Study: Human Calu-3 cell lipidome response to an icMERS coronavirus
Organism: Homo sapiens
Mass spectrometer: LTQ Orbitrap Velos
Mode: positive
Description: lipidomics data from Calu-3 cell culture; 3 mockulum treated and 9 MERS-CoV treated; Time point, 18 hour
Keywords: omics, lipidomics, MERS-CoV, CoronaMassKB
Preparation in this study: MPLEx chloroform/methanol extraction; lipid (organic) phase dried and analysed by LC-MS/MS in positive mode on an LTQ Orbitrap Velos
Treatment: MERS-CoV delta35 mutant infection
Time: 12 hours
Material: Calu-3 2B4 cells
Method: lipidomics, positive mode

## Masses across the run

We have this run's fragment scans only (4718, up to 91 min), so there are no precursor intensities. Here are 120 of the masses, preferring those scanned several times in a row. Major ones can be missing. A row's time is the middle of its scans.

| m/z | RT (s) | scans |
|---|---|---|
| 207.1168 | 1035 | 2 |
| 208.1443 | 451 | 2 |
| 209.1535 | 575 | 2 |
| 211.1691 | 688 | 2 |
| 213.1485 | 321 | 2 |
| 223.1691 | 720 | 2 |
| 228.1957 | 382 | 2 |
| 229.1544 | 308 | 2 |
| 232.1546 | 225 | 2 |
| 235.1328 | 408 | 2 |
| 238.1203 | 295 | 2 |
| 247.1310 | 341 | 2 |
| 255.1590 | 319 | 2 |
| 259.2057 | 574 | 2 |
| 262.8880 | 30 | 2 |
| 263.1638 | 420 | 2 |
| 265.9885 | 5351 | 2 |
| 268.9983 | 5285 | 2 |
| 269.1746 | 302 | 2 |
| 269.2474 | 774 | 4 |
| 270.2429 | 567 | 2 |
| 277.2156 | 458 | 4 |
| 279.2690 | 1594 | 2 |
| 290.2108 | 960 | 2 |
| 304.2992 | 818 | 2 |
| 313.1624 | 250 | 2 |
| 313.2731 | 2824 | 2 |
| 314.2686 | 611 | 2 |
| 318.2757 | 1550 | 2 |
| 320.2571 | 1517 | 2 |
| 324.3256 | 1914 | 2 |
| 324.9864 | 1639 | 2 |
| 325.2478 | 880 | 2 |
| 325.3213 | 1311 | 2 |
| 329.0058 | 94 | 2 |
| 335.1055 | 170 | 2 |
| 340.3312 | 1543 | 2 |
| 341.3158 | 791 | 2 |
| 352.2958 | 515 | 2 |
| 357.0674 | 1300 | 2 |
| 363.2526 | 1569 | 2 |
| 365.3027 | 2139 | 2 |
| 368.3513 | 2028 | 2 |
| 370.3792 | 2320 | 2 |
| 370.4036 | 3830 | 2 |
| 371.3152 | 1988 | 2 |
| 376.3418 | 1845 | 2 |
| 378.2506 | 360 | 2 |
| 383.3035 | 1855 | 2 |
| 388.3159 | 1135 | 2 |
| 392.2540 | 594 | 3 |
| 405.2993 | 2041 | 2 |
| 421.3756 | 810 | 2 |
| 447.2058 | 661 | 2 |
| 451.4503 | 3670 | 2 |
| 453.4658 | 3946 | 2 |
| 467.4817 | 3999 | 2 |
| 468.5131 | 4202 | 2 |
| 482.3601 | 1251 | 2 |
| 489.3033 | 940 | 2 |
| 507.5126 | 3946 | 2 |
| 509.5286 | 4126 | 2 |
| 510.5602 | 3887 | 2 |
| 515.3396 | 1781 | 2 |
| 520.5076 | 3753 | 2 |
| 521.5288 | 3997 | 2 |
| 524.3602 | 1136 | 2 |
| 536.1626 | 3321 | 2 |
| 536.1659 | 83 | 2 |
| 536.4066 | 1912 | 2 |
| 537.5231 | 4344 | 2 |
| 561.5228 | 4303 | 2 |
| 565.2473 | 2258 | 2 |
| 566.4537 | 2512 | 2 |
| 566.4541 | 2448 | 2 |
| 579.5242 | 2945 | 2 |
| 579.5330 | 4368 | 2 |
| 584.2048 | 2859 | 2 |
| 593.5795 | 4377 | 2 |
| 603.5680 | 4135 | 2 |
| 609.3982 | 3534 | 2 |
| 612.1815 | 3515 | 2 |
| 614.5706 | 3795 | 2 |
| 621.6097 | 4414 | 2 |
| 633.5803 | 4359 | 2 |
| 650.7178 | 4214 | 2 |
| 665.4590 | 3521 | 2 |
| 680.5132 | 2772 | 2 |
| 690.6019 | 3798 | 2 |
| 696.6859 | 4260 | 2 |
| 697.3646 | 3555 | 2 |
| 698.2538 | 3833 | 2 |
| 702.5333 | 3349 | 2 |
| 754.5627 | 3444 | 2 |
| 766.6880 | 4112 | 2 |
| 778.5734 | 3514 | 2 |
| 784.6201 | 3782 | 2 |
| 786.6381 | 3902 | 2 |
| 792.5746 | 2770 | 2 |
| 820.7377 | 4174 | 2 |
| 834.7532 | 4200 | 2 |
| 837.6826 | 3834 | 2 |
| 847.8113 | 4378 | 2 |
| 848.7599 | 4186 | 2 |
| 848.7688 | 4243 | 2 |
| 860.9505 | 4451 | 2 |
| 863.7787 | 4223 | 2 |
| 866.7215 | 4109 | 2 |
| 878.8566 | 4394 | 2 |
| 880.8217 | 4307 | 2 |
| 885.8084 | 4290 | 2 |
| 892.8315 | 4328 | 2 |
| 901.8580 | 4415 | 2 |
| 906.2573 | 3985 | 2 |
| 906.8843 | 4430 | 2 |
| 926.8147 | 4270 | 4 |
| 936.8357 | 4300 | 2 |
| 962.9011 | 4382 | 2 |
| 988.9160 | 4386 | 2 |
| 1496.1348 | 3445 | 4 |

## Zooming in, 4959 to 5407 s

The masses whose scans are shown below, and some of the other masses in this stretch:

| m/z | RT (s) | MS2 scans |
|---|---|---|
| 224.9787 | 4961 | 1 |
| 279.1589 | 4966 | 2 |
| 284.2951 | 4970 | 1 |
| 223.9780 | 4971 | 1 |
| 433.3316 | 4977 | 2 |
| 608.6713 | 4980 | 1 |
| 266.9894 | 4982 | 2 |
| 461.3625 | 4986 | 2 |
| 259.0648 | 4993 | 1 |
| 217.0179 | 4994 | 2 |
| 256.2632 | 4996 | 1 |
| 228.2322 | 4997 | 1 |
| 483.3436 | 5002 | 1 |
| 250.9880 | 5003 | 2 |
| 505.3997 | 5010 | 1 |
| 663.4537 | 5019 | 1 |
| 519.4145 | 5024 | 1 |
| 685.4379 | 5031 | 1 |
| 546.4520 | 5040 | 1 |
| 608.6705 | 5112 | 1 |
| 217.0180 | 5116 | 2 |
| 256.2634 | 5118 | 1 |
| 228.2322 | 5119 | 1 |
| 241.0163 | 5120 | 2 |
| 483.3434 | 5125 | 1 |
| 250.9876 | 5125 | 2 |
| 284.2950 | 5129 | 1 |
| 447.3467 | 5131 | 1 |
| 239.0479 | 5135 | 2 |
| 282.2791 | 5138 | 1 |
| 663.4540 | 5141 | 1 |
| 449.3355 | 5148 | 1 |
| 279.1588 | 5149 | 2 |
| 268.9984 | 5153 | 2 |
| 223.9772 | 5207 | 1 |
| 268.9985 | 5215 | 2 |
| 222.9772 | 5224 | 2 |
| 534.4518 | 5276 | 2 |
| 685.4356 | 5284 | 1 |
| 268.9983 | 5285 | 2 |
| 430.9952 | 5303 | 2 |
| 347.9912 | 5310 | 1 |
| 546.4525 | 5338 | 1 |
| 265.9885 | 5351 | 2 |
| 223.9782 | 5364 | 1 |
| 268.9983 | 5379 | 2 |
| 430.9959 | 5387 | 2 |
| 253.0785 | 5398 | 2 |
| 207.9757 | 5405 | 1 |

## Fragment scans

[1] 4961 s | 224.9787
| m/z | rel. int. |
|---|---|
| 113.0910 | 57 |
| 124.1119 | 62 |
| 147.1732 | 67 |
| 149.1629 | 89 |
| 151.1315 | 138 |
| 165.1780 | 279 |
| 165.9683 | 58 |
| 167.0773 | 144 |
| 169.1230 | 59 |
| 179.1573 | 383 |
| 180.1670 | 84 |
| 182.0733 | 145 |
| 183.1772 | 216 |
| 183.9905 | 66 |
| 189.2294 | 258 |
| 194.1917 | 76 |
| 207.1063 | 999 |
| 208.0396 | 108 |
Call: Unassigned.

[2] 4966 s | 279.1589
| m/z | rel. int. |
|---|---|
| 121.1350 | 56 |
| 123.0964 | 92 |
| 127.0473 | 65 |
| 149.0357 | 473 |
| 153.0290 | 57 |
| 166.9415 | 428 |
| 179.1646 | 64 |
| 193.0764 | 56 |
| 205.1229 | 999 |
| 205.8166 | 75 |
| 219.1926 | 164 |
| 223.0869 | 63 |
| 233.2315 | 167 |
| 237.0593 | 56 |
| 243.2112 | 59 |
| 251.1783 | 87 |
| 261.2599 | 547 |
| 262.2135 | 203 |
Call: Best ion formula, uncertain: C16H23O4+. Much of the strong signal is not assigned to this ion.

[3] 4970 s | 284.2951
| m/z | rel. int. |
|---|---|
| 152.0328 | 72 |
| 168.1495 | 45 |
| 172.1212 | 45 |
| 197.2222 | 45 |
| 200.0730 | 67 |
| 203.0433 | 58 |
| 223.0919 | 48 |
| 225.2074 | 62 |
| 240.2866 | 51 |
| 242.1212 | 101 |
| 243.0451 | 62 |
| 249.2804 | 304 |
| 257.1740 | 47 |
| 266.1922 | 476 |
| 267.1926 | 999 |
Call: Best ion formula, uncertain: C18H38NO+. This scan alone may not settle the call. Much of the strong signal is not assigned to this ion.

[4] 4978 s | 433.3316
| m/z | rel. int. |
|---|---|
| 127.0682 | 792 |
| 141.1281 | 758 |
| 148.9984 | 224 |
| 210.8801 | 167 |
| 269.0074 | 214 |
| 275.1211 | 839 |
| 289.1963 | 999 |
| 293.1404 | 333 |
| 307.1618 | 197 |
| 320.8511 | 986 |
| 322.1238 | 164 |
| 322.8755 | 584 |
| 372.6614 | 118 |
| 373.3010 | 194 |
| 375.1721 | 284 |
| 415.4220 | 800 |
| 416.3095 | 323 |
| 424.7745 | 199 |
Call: Best ion formula, uncertain: C27H45O4+. This scan alone may not settle the call. Much of the strong signal is not assigned to this ion.

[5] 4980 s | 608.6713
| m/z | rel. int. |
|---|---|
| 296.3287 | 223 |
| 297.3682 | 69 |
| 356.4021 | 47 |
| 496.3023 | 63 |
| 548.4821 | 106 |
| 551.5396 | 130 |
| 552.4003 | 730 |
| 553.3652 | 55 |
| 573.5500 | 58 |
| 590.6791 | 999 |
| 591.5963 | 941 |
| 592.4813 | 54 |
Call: Likely inorganic or metal-containing ion. Estimated probability 0.80.

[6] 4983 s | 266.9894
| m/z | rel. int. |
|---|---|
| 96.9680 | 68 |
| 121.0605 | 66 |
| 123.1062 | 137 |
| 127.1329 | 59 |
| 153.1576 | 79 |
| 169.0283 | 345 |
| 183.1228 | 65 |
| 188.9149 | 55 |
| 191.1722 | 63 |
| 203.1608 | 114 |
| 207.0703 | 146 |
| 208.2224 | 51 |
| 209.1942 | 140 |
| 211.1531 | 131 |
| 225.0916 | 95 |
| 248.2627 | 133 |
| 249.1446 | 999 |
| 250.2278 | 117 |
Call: Likely inorganic or metal-containing ion. This scan alone may not settle the call. Estimated probability 0.78.

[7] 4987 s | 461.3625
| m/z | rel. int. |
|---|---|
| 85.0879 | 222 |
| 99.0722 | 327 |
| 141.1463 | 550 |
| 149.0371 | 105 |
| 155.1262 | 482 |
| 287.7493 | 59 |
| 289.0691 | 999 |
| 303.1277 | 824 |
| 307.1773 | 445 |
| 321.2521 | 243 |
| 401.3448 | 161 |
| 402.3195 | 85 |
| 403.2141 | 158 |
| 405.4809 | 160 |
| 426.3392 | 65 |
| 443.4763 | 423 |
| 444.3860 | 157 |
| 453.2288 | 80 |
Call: Best ion formula, uncertain: C29H49O4+. This scan alone may not settle the call. Much of the strong signal is not assigned to this ion.

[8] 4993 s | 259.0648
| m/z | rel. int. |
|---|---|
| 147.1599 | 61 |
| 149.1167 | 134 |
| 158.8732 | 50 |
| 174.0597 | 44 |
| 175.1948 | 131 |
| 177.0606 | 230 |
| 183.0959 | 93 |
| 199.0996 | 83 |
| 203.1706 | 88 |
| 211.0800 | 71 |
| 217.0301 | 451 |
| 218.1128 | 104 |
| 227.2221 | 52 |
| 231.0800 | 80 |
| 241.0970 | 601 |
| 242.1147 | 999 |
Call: No confident match or formula.

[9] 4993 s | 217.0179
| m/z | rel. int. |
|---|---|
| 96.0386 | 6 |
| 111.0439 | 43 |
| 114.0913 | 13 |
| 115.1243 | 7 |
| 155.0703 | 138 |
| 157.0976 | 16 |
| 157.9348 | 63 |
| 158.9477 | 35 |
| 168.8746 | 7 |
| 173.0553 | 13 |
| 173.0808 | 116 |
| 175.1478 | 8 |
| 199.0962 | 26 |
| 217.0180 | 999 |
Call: Low-mass fragments fit 111.0439 C6H7O2+.

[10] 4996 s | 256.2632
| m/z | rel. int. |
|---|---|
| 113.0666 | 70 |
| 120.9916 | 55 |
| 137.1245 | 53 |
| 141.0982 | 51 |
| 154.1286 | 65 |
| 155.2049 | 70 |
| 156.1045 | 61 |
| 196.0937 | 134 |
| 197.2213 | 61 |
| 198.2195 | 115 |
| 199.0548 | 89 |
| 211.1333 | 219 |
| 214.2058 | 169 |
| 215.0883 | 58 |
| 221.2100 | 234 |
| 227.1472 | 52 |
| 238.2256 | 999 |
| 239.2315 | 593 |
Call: Best ion formula, uncertain: C16H34NO+. Much of the strong signal is not assigned to this ion.

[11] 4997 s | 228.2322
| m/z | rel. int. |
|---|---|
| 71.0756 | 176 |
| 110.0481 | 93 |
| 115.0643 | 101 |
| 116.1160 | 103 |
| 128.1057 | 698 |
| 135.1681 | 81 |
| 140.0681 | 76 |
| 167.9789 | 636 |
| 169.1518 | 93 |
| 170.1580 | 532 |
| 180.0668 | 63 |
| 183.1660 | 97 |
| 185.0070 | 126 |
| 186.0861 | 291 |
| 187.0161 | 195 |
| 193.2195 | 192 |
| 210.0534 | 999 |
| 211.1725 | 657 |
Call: Best ion formula, uncertain: C14H30NO+. This scan alone may not settle the call. Much of the strong signal is not assigned to this ion.

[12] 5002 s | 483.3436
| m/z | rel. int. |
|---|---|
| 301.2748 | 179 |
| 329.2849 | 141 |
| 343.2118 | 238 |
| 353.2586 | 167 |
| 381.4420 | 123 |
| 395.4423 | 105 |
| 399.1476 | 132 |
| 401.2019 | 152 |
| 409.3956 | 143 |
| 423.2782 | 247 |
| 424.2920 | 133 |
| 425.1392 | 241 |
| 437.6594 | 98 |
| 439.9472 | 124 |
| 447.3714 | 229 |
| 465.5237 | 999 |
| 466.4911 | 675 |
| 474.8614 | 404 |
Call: Best ion formula, uncertain: C29H48NaO4+. Another ion of the same compound would help confirm this.

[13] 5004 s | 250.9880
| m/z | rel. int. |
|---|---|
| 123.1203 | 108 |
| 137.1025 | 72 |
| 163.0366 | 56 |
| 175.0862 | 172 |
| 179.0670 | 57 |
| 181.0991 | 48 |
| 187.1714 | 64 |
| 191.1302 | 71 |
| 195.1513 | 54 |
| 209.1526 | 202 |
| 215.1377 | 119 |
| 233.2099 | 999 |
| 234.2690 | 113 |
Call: Likely inorganic or metal-containing ion. This scan alone may not settle the call. Estimated probability 0.78.

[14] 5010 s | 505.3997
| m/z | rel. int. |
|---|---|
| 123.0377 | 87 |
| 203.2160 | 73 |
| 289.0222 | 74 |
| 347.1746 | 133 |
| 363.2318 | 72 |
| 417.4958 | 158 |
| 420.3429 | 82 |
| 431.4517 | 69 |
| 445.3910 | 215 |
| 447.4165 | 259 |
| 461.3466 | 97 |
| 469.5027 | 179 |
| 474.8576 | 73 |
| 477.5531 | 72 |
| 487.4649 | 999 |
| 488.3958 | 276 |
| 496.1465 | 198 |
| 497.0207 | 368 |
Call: Best ion formula, uncertain: C30H53N2O4+. This scan alone may not settle the call. Much of the strong signal is not assigned to this ion.

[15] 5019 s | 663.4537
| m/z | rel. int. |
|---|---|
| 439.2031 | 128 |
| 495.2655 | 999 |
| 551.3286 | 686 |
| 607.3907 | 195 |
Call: [M+H]+ of C42H63O4P; best candidate, uncertain: Tris(2,4-di-tert-butylphenyl)phosphate, CC(C)(C)c1ccc(OP(=O)(Oc2ccc(C(C)(C)C)cc2C(C)(C)C)Oc2ccc(C(C)(C)C)cc2C(C)(C)C)c(C(C)(C)C)c1. Estimated probability 0.54. Likely class: Organic phosphoric acids and derivatives.
Ranked candidates for C42H63O4P [M+H]+:
- Tris(2,4-di-tert-butylphenyl)phosphate, CC(C)(C)c1ccc(OP(=O)(Oc2ccc(C(C)(C)C)cc2C(C)(C)C)Oc2ccc(C(C)(C)C)cc2C(C)(C)C)c(C(C)(C)C)c1: 54%
- tris(3,5-ditert-butylphenyl) phosphate, CC(C)(C)c1cc(OP(=O)(Oc2cc(C(C)(C)C)cc(C(C)(C)C)c2)Oc2cc(C(C)(C)C)cc(C(C)(C)C)c2)cc(C(C)(C)C)c1: 4%
- not listed: 42%
Peaks:
- 607.3907 C38H56O4P+
- 551.3286 C34H48O4P+
- 495.2655 C30H40O4P+
- 439.2031 C26H32O4P+

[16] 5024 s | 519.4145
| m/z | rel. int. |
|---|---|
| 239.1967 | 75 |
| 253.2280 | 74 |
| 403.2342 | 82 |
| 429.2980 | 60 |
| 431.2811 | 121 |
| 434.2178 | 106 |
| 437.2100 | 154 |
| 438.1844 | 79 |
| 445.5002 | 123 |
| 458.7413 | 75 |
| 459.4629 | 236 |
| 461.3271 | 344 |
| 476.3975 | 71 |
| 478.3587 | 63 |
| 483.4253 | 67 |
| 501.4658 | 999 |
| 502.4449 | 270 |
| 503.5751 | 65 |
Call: Best ion formula, uncertain: C31H55N2O4+. This scan alone may not settle the call. Much of the strong signal is not assigned to this ion.

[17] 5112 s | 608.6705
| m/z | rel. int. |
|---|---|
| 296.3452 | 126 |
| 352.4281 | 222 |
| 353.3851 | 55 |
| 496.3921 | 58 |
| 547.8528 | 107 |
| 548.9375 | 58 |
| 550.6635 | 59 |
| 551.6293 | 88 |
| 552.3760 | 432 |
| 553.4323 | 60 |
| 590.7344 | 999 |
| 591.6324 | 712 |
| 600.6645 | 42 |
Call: Likely inorganic or metal-containing ion. Estimated probability 0.80.

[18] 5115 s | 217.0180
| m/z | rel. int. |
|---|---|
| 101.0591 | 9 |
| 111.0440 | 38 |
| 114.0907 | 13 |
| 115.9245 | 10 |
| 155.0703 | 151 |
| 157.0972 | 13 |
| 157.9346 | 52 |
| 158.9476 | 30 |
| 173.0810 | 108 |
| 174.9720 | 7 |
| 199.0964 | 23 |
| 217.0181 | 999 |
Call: Low-mass fragments fit 111.0440 C6H7O2+.

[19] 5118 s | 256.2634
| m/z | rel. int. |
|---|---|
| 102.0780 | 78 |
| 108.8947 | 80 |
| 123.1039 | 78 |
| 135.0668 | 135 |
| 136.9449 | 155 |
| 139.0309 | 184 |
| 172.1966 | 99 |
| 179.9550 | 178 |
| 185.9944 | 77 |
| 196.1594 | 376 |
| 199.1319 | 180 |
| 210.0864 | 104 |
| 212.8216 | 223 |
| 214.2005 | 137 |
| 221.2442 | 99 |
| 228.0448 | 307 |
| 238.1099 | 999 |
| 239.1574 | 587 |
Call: Best ion formula, uncertain: C16H34NO+. Much of the strong signal is not assigned to this ion.

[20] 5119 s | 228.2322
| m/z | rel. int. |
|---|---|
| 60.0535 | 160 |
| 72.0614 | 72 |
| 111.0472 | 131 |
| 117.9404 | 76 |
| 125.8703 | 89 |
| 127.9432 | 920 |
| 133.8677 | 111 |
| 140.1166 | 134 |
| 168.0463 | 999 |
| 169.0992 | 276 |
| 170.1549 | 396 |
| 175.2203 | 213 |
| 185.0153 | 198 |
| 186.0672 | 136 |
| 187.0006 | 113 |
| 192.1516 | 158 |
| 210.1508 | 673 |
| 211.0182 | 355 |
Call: Best ion formula, uncertain: C14H30NO+. This scan alone may not settle the call. Much of the strong signal is not assigned to this ion.

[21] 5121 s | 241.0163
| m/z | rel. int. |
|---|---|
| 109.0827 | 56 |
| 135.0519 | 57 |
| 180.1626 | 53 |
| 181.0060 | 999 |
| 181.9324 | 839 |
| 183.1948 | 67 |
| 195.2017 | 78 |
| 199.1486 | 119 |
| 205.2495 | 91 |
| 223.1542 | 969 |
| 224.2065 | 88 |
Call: Likely inorganic or metal-containing ion. This scan alone may not settle the call. Estimated probability 0.78.

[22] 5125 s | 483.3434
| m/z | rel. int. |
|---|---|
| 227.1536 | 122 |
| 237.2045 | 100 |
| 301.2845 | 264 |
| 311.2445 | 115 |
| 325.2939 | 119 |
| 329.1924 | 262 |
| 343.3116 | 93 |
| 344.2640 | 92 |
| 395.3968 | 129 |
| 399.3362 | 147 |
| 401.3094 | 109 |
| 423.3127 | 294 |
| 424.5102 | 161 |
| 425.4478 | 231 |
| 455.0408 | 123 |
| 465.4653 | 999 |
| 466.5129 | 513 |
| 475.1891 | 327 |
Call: Best ion formula, uncertain: C29H48NaO4+. Another ion of the same compound would help confirm this.

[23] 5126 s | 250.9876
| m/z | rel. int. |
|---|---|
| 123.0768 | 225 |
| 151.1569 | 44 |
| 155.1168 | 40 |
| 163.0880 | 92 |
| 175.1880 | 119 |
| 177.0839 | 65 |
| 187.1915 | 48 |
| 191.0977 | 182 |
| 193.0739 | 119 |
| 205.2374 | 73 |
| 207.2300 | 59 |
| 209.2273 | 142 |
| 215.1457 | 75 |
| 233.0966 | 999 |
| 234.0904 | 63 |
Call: Likely inorganic or metal-containing ion. This scan alone may not settle the call. Estimated probability 0.78.

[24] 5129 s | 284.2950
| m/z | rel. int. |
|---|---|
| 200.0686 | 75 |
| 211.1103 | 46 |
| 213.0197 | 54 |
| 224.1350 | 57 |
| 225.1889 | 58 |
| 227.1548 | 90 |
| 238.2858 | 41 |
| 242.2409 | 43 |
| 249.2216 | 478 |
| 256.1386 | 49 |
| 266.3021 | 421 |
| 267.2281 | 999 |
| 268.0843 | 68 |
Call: Best ion formula, uncertain: C18H38NO+. Much of the strong signal is not assigned to this ion.

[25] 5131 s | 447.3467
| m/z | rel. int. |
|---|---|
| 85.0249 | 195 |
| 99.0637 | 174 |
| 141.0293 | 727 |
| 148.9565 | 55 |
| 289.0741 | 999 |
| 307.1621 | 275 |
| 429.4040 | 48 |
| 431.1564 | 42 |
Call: Best ion formula, uncertain: C28H47O4+. This scan alone may not settle the call. Much of the strong signal is not assigned to this ion.

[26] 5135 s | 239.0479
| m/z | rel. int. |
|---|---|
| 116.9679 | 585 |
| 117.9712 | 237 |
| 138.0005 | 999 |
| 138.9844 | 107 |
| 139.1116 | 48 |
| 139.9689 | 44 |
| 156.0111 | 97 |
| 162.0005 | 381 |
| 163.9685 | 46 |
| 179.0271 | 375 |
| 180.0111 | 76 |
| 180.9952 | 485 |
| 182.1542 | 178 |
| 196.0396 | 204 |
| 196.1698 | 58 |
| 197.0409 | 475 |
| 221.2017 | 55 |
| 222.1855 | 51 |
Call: Likely inorganic or metal-containing ion. This scan alone may not settle the call. Estimated probability 0.78.

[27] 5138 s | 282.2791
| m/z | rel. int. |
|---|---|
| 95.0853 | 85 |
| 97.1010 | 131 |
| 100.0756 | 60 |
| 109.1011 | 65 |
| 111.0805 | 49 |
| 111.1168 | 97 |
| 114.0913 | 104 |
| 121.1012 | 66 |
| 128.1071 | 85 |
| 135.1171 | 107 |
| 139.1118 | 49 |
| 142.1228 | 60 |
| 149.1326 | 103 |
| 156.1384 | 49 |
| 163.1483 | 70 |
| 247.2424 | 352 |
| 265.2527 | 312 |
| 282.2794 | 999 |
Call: Tentatively the lipid FA 18:1 amide (C18H35NO, [M+H]+). Estimated probability 0.61.
Peaks:
- 282.2794 C18H36NO+ precursor
- 265.2527 C18H33O+
- 247.2424 C18H31+
- 156.1384 C9H18NO+
- 149.1326 C11H17+
- 142.1228 C8H16NO+
- 139.1118 C9H15O+
- 135.1171 C10H15+
- 128.1071 C7H14NO+
- 121.1012 C9H13+
- 114.0913 C6H12NO+
- 111.1168 C8H15+
- 111.0805 C7H11O+
- 109.1011 C8H13+
- 100.0756 C5H10NO+
- 97.1010 C7H13+
- 95.0853 C7H11+

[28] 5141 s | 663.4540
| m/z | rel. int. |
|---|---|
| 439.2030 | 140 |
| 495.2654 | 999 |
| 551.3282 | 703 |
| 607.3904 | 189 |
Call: [M+H]+ of C42H63O4P; best candidate, uncertain: Tris(2,4-di-tert-butylphenyl)phosphate, CC(C)(C)c1ccc(OP(=O)(Oc2ccc(C(C)(C)C)cc2C(C)(C)C)Oc2ccc(C(C)(C)C)cc2C(C)(C)C)c(C(C)(C)C)c1. Estimated probability 0.54. Likely class: Organic phosphoric acids and derivatives.
Ranked candidates for C42H63O4P [M+H]+:
- Tris(2,4-di-tert-butylphenyl)phosphate, CC(C)(C)c1ccc(OP(=O)(Oc2ccc(C(C)(C)C)cc2C(C)(C)C)Oc2ccc(C(C)(C)C)cc2C(C)(C)C)c(C(C)(C)C)c1: 54%
- tris(3,5-ditert-butylphenyl) phosphate, CC(C)(C)c1cc(OP(=O)(Oc2cc(C(C)(C)C)cc(C(C)(C)C)c2)Oc2cc(C(C)(C)C)cc(C(C)(C)C)c2)cc(C(C)(C)C)c1: 4%
- not listed: 42%
Peaks:
- 607.3904 C38H56O4P+
- 551.3282 C34H48O4P+
- 495.2654 C30H40O4P+
- 439.2030 C26H32O4P+

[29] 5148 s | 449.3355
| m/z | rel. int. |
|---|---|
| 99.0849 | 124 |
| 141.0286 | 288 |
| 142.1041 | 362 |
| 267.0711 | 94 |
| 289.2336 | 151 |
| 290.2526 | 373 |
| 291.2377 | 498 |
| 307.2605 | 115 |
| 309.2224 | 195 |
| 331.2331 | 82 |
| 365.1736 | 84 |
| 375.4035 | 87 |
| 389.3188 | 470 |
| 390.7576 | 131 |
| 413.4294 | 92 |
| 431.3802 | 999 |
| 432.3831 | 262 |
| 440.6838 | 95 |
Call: Best ion formula, uncertain: C26H45N2O4+. This scan alone may not settle the call. Much of the strong signal is not assigned to this ion.

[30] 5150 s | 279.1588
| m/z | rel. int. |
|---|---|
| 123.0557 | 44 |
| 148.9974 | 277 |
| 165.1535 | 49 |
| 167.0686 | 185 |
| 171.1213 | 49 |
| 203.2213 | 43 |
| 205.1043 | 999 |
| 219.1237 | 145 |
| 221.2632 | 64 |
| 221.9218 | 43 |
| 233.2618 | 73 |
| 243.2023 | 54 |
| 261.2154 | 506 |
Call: Composition C16H23O4+; not identified further. This scan alone may not settle the call. Much of the strong signal is not assigned to this ion.

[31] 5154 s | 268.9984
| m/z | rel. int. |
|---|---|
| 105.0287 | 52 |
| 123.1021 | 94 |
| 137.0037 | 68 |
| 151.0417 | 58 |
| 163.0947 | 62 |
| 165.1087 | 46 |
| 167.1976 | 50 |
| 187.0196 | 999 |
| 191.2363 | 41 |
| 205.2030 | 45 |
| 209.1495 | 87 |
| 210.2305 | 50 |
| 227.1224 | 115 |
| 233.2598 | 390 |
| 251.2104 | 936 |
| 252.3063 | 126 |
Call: Reads as salt cluster ion (C6H9O6Na4+). This scan alone may not settle the call. Estimated probability 0.95.

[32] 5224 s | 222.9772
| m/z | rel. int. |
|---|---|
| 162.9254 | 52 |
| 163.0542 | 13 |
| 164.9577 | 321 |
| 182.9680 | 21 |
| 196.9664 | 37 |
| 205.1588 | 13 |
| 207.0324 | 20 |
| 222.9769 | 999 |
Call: Likely inorganic or metal-containing ion. Estimated probability 0.80.

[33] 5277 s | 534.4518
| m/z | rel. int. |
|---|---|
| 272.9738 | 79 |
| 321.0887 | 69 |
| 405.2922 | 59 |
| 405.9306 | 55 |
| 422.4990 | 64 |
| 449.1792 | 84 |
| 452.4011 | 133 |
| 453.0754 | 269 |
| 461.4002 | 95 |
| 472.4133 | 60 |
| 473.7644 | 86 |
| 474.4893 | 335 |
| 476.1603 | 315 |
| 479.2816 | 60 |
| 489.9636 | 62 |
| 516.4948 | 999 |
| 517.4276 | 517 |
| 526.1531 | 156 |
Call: Best ion formula, uncertain: C33H60NO4+.

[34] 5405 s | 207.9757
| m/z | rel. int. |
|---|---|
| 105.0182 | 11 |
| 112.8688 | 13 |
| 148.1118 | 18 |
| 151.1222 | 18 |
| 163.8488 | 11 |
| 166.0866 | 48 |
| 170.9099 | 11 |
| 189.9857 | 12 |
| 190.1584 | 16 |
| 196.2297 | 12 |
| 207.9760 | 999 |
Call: Not annotated.

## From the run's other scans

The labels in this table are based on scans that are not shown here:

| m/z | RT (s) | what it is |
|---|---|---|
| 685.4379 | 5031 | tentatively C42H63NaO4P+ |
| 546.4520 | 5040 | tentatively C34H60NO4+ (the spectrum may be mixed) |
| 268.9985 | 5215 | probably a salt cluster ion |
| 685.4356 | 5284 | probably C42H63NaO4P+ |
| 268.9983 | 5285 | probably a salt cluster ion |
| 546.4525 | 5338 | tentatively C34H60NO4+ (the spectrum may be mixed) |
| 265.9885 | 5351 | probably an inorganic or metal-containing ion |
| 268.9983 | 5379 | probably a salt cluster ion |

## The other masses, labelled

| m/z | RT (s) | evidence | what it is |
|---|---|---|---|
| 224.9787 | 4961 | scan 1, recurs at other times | not assigned (perhaps background, or a peak's tail) |
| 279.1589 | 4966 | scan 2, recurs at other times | tentatively C16H23O4+ (the spectrum may be mixed) (perhaps background, or a peak's tail) |
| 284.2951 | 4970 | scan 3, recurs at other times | tentatively C18H38NO+ (the spectrum may be mixed) (perhaps background, or a peak's tail) |
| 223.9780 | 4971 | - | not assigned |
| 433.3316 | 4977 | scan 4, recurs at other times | tentatively C27H45O4+ (the spectrum may be mixed) (perhaps background, or a peak's tail) |
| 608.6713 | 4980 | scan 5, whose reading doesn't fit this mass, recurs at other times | not assigned (perhaps background, or a peak's tail) |
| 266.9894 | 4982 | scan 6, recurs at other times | probably an inorganic or metal-containing ion (perhaps background, or a peak's tail) |
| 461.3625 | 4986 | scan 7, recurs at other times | tentatively C29H49O4+ (the spectrum may be mixed) (perhaps background, or a peak's tail) |
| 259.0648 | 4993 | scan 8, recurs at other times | not assigned (perhaps background, or a peak's tail) |
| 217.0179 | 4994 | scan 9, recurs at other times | not assigned (perhaps background, or a peak's tail) |
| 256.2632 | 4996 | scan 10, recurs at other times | tentatively C16H34NO+ (the spectrum may be mixed) (perhaps background, or a peak's tail) |
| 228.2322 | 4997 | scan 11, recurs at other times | tentatively C14H30NO+ (the spectrum may be mixed) (perhaps background, or a peak's tail) |
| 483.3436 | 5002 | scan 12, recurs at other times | tentatively C29H48NaO4+ (perhaps background, or a peak's tail) |
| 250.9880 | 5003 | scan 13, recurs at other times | probably an inorganic or metal-containing ion (perhaps background, or a peak's tail) |
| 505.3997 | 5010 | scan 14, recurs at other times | tentatively C30H53N2O4+ (the spectrum may be mixed) (perhaps background, or a peak's tail) |
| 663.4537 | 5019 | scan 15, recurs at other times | tentatively Tris(2,4-di-tert-butylphenyl)phosphate, C42H63O4P [M+H]+, usually a lab contaminant (perhaps background, or a peak's tail) |
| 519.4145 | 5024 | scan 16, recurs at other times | tentatively C31H55N2O4+ (the spectrum may be mixed) (perhaps background, or a peak's tail) |
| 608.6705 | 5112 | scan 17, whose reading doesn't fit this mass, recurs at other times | not assigned (perhaps background, or a peak's tail) |
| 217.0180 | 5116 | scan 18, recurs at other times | not assigned (perhaps background, or a peak's tail) |
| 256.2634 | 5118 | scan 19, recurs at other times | tentatively C16H34NO+ (the spectrum may be mixed) (perhaps background, or a peak's tail) |
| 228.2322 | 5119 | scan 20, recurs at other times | tentatively C14H30NO+ (the spectrum may be mixed) (perhaps background, or a peak's tail) |
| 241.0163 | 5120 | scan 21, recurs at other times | probably an inorganic or metal-containing ion (perhaps background, or a peak's tail) |
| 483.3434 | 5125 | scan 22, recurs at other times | tentatively C29H48NaO4+ (perhaps background, or a peak's tail) |
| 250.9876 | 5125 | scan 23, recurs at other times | probably an inorganic or metal-containing ion (perhaps background, or a peak's tail) |
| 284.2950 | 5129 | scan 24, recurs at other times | tentatively C18H38NO+ (the spectrum may be mixed) (perhaps background, or a peak's tail) |
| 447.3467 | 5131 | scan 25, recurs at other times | tentatively C28H47O4+ (the spectrum may be mixed) (perhaps background, or a peak's tail) |
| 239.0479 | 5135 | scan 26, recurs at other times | probably an inorganic or metal-containing ion (perhaps background, or a peak's tail) |
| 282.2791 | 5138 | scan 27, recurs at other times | tentatively FA 18:1 amide, C18H35NO [M+H]+, usually a lab contaminant (perhaps background, or a peak's tail) |
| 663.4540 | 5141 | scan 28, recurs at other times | tentatively Tris(2,4-di-tert-butylphenyl)phosphate, C42H63O4P [M+H]+, usually a lab contaminant (perhaps background, or a peak's tail) |
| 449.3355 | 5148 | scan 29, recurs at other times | tentatively C26H45N2O4+ (the spectrum may be mixed) (perhaps background, or a peak's tail) |
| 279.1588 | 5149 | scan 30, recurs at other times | probably C16H23O4+ (the spectrum may be mixed) (perhaps background, or a peak's tail) |
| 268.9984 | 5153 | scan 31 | probably a salt cluster ion |
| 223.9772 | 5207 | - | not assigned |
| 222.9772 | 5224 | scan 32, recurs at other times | probably an inorganic or metal-containing ion (perhaps background, or a peak's tail) |
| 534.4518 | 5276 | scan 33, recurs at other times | tentatively C33H60NO4+ (perhaps background, or a peak's tail) |
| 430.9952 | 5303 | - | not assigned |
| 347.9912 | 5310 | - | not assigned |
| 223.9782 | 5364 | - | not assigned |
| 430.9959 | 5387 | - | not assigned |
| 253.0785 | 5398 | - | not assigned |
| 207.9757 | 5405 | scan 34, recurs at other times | not assigned (perhaps background, or a peak's tail) |